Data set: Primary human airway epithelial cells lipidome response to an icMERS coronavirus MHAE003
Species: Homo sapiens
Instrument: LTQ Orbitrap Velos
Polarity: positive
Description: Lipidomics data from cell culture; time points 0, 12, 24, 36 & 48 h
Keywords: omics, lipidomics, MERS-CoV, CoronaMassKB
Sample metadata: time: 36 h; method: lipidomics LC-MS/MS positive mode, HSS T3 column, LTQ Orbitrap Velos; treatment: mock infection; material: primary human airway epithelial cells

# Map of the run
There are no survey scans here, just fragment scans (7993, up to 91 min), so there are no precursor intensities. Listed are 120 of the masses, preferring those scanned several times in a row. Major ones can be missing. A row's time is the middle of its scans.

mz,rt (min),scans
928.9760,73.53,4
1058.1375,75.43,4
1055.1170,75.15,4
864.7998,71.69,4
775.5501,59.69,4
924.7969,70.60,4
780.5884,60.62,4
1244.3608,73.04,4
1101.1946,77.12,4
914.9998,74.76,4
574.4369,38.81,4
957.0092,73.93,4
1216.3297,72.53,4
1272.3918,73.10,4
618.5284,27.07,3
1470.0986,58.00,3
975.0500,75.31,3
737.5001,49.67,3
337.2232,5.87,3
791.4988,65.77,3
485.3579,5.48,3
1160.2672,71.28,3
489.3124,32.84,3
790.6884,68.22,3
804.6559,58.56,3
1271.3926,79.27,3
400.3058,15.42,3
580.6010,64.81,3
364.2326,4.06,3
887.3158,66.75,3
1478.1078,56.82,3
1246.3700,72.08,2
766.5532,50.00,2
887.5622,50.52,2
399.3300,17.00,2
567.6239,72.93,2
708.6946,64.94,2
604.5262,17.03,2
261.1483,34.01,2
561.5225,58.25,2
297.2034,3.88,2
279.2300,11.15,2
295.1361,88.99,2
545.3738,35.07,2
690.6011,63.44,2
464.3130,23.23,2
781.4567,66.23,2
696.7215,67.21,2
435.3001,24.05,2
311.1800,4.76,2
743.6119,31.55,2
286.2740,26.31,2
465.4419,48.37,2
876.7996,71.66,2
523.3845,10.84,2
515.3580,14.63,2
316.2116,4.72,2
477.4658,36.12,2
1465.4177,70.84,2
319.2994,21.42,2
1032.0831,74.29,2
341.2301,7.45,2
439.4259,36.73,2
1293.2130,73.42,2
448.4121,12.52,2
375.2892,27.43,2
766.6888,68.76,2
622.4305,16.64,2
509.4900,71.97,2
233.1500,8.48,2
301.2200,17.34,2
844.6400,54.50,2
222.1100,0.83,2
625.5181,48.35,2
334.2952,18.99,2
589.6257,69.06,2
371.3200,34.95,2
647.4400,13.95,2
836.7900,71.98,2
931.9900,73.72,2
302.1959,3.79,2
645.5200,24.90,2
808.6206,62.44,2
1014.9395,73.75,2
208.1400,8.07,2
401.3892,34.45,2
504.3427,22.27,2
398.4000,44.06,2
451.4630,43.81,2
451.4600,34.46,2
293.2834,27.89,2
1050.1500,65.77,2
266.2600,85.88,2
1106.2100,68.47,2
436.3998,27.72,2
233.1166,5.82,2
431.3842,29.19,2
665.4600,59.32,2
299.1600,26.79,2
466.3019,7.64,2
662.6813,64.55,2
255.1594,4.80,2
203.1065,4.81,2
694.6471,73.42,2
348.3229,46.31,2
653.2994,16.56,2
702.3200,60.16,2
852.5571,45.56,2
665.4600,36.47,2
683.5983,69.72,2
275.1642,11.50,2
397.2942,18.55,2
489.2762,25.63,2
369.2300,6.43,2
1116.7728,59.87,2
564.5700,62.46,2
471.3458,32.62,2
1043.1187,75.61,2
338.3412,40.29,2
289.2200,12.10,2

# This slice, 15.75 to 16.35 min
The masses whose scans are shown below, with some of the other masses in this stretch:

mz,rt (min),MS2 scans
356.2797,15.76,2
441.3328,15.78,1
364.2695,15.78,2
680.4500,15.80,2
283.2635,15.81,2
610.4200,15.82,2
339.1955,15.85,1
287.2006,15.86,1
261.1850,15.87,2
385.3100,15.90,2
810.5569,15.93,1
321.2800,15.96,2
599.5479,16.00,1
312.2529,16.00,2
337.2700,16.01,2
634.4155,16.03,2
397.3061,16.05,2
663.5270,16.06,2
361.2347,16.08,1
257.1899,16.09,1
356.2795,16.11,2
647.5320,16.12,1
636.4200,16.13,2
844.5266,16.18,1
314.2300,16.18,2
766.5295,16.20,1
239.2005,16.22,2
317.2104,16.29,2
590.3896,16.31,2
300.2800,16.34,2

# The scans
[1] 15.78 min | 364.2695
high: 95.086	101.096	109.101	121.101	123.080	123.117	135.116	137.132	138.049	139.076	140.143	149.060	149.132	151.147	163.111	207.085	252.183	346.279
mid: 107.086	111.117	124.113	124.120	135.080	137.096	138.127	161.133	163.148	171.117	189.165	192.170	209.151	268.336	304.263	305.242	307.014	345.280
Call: Small ions: 171.117 C13H15+, 163.148 C12H19+, 161.133 C12H17+, 149.132 C11H17+, 140.143 C9H18N+, 138.127 C9H16N+, 137.132 C10H17+, 124.113 C8H14N+, 123.117 C9H15+, 121.101 C9H13+, 111.117 C8H15+, 109.101 C8H13+, 107.086 C8H11+, 95.086 C7H11+.

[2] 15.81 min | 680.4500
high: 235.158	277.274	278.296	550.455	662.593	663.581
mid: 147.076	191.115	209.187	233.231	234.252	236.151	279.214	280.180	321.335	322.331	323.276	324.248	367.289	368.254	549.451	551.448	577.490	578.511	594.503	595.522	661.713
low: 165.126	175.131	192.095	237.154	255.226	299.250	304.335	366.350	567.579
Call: Best ion formula, uncertain: C34H64NO12+. The selected precursor is its M+2 isotope peak.

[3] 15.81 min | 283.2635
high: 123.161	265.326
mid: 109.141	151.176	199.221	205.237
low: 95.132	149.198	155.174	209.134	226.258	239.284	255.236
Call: Best ion formula, uncertain: C18H35O2+. A better scan would help confirm this. Some main peaks are unassigned, so the spectrum may be mixed.

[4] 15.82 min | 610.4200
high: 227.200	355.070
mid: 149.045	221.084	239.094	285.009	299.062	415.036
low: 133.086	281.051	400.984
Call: Reads as siloxane background ion. Confidence 0.95.

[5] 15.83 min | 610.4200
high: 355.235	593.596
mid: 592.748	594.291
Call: Reads as siloxane background ion. A better scan would help confirm this. Confidence 0.93.

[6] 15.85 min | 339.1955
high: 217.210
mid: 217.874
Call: Composition C22H27O3+; not identified further. A better scan would help confirm this. Some main peaks are unassigned, so the spectrum may be mixed.

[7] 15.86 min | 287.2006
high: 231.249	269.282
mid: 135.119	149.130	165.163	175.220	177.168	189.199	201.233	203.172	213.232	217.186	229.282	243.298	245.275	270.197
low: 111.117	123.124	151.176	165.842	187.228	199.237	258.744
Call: Best ion formula, uncertain: C19H27O2+. A better scan would help confirm this. Some main peaks are unassigned, so the spectrum may be mixed.

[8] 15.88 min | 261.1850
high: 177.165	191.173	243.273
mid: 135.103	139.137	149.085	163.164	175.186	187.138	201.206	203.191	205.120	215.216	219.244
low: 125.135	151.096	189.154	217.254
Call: Composition C17H25O2+; not identified further. A better scan would help confirm this. Some main peaks are unassigned, so the spectrum may be mixed.

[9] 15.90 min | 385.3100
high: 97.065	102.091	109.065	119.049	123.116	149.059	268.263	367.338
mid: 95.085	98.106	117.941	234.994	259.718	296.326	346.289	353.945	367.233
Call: Small ions: 123.116 C9H15+, 95.085 C7H11+.

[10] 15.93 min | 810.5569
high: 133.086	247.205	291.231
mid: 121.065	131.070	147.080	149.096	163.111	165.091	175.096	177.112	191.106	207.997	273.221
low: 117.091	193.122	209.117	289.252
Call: Tentatively CCCCCCCCCc1ccc(OCCOCCOCCOCCOCCOCCOCCOCCOCCOCCOCCOCCOCCO)cc1 or a related isomer (C41H76O14, [M+NH4]+). Confidence 0.53. Likely class: Phenol ethers.
Chance of each structure for C41H76O14 [M+NH4]+:
  CCCCCCCCCc1ccc(OCCOCCOCCOCCOCCOCCOCCOCCOCCOCCOCCOCCOCCO)cc1 (38%)
  CCC(C)CCC(CC)c1ccc(OCCOCCOCCOCCOCCOCCOCCOCCOCCOCCOCCOCCOCCO)cc1 (6%)
  CCCCCCC(C)(C)c1ccc(OCCOCCOCCOCCOCCOCCOCCOCCOCCOCCOCCOCCOCCO)cc1 (5%)
  CCCCCC(C)(CC)c1ccc(OCCOCCOCCOCCOCCOCCOCCOCCOCCOCCOCCOCCOCCO)cc1 (4%)
  not listed (47%)
Peak assignments:
  117.091 C6H13O2+
  121.065 C8H9O+
  131.070 C6H11O3+
  133.086 C6H13O3+
  147.080 C10H11O+
  149.096 C10H13O+
  163.111 C11H15O+
  165.091 C10H13O2+
  175.096 C8H15O4+
  177.112 C8H17O4+
  191.106 C12H15O2+
  209.117 C12H17O3+
  247.205 C17H27O+
  273.221 C19H29O+
  291.231 C19H31O2+

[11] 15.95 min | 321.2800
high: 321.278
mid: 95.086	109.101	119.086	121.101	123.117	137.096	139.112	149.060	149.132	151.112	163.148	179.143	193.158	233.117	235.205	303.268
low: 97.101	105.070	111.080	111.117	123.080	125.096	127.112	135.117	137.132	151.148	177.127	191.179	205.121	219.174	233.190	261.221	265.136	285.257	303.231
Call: Likely formula C21H36O2 ([M+H]+, ion C21H37O2+). Confidence 0.76.
Peak assignments:
  95.086 C7H11+
  97.101 C7H13+
  105.070 C8H9+
  109.101 C8H13+
  111.080 C7H11O+
  111.117 C8H15+
  119.086 C9H11+
  121.101 C9H13+
  123.080 C8H11O+
  123.117 C9H15+
  125.096 C8H13O+
  127.112 C8H15O+
  135.117 C10H15+
  137.096 C9H13O+
  137.132 C10H17+
  139.112 C9H15O+
  149.132 C11H17+
  151.112 C10H15O+
  151.148 C11H19+
  163.148 C12H19+
  177.127 C12H17O+
  179.143 C12H19O+
  191.179 C14H23+
  193.158 C13H21O+
  219.174 C15H23O+
  233.190 C16H25O+ (C5H12O lost)
  235.205 C16H27O+ (C5H10O lost)
  261.221 C18H29O+ (C3H8O lost)
  285.257 C21H33+ (2 H2O lost)
  303.268 C21H35O+ (H2O lost)
  321.278 C21H37O2+ (precursor)

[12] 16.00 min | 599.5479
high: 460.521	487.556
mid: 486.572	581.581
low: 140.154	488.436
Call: Composition C35H67N8+; not identified further. A better scan would help confirm this.

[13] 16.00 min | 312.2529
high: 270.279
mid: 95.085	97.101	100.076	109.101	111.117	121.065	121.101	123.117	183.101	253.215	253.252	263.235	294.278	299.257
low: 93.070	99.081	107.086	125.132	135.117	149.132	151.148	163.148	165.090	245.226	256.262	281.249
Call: Small ions: 123.117 C9H15+, 121.101 C9H13+, 111.117 C8H15+, 109.101 C8H13+, 97.101 C7H13+, 95.085 C7H11+.

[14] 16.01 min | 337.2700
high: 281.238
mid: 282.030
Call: Composition C21H37O3+; not identified further. A better scan would help confirm this. Some main peaks are unassigned, so the spectrum may be mixed.

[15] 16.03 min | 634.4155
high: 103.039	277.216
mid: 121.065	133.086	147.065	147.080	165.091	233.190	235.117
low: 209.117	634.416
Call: Likely formula C32H56O11 ([M+NH4]+, ion C32H60NO11+). Confidence 0.92.
Chance of each structure for C32H56O11 [M+NH4]+:
  CC(C)(C)CC(C)(C)c1ccc(OCCOCCOCCOCCOCCOCCOCCOCCOCC(=O)O)cc1 (in silico) (16%)
  CCCCCCCCc1ccc(OCCOCCOCCOCCOCCOCCOCCOCCOCC(=O)O)cc1 (7%)
  CCCCCCCCc1ccccc1OCCOCCOCCOCCOCCOCCOCCOCCOCC(=O)O (4%)
  not listed (73%)
Peak assignments:
  103.039 C4H7O3+
  121.065 C8H9O+
  133.086 C6H13O3+
  147.065 C6H11O4+
  147.080 C10H11O+
  165.091 C10H13O2+
  209.117 C12H17O3+
  233.190 C16H25O+
  235.117 C10H19O6+
  277.216 C18H29O2+
  634.416 C32H60NO11+ (precursor)

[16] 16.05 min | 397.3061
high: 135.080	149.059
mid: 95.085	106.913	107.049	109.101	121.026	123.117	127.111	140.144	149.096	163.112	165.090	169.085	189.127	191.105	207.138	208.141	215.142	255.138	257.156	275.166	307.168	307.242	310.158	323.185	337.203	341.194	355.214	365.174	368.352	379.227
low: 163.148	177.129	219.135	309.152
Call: Composition C22H41N2O4+; not identified further. This ion alone may not settle the call. Confidence 0.92.
Peak assignments:
  95.085 C7H11+
  107.049 C7H7O+
  109.101 C8H13+
  123.117 C9H15+
  127.111 C8H15O+
  135.080 C9H11O+
  140.144 C9H18N+
  149.059 C9H9O2+
  149.096 C10H13O+
  163.112 C11H15O+
  163.148 C12H19+
  165.090 C10H13O2+
  169.085 C9H13O3+
  189.127 C13H17O+
  191.105 C12H15O2+
  207.138 C13H19O2+
  215.142 C15H19O+
  219.135 C9H19N2O4+

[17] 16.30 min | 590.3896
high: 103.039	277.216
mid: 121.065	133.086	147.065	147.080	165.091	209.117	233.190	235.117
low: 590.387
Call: Likely formula C30H52O10 ([M+NH4]+, ion C30H56NO10+). Confidence 0.98. Likely class: Benzene and substituted derivatives.
Chance of each structure for C30H52O10 [M+NH4]+:
  CC(C)(C)CC(C)(C)c1ccc(OCCOCCOCCOCCOCCOCCOCCOCC(=O)O)cc1 (in silico) (20%)
  CCCCCCCCc1ccc(OCCOCCOCCOCCOCCOCCOCCOCC(=O)O)cc1 (8%)
  not listed (72%)
Peak assignments:
  103.039 C4H7O3+
  121.065 C8H9O+
  133.086 C6H13O3+
  147.065 C6H11O4+
  147.080 C10H11O+
  165.091 C10H13O2+
  209.117 C12H17O3+
  233.190 C16H25O+
  235.117 C10H19O6+
  277.216 C18H29O2+
  590.387 C30H56NO10+ (precursor)

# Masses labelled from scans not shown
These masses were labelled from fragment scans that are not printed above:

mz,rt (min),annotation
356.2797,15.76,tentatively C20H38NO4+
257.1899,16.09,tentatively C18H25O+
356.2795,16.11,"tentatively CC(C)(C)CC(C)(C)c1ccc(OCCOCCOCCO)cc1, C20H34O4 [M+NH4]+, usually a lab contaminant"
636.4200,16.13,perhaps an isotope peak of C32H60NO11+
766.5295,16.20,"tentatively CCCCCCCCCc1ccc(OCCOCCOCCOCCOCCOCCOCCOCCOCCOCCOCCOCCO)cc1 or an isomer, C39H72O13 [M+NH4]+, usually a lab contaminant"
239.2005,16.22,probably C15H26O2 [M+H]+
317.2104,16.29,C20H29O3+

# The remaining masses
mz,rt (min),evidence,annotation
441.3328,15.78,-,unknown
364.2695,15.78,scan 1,unknown
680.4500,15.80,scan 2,perhaps an isotope peak of C34H64NO12+
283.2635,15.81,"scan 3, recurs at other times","tentatively C18H35O2+ (the spectrum may be mixed) (perhaps background, or a peak's tail)"
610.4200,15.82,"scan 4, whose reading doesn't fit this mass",unknown
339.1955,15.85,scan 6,probably C22H27O3+ (the spectrum may be mixed)
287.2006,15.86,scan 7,tentatively C19H27O2+ (the spectrum may be mixed)
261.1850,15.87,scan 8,probably C17H25O2+ (the spectrum may be mixed)
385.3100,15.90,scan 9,unknown
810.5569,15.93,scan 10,"tentatively CCCCCCCCCc1ccc(OCCOCCOCCOCCOCCOCCOCCOCCOCCOCCOCCOCCOCCO)cc1 or an isomer, C41H76O14 [M+NH4]+, usually a lab contaminant"
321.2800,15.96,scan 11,probably C21H36O2 [M+H]+
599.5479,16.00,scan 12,probably C35H67N8+
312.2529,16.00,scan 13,unknown
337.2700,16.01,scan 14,probably C21H37O3+ (the spectrum may be mixed)
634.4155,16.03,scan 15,"probably C32H56O11 [M+NH4]+, in a PEG-type series, so probably a contaminant"
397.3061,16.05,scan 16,probably C22H41N2O4+
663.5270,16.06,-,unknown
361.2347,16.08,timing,"probably [M+Na]+ of the molecule that gives 356.2795 (tentatively CC(C)(C)CC(C)(C)c1ccc(OCCOCCOCCO)cc1), usually a lab contaminant"
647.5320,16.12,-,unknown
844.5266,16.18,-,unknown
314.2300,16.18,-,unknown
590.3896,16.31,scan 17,"probably C30H52O10 [M+NH4]+, in a PEG-type series, so probably a contaminant"
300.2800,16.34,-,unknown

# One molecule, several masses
- At 16.11 min, 2 masses probably come from one molecule, tentatively CC(C)(C)CC(C)(C)c1ccc(OCCOCCOCCO)cc1 (C20H34O4), usually a lab contaminant: 356.2795 [M+NH4]+ and 361.2347 [M+Na]+.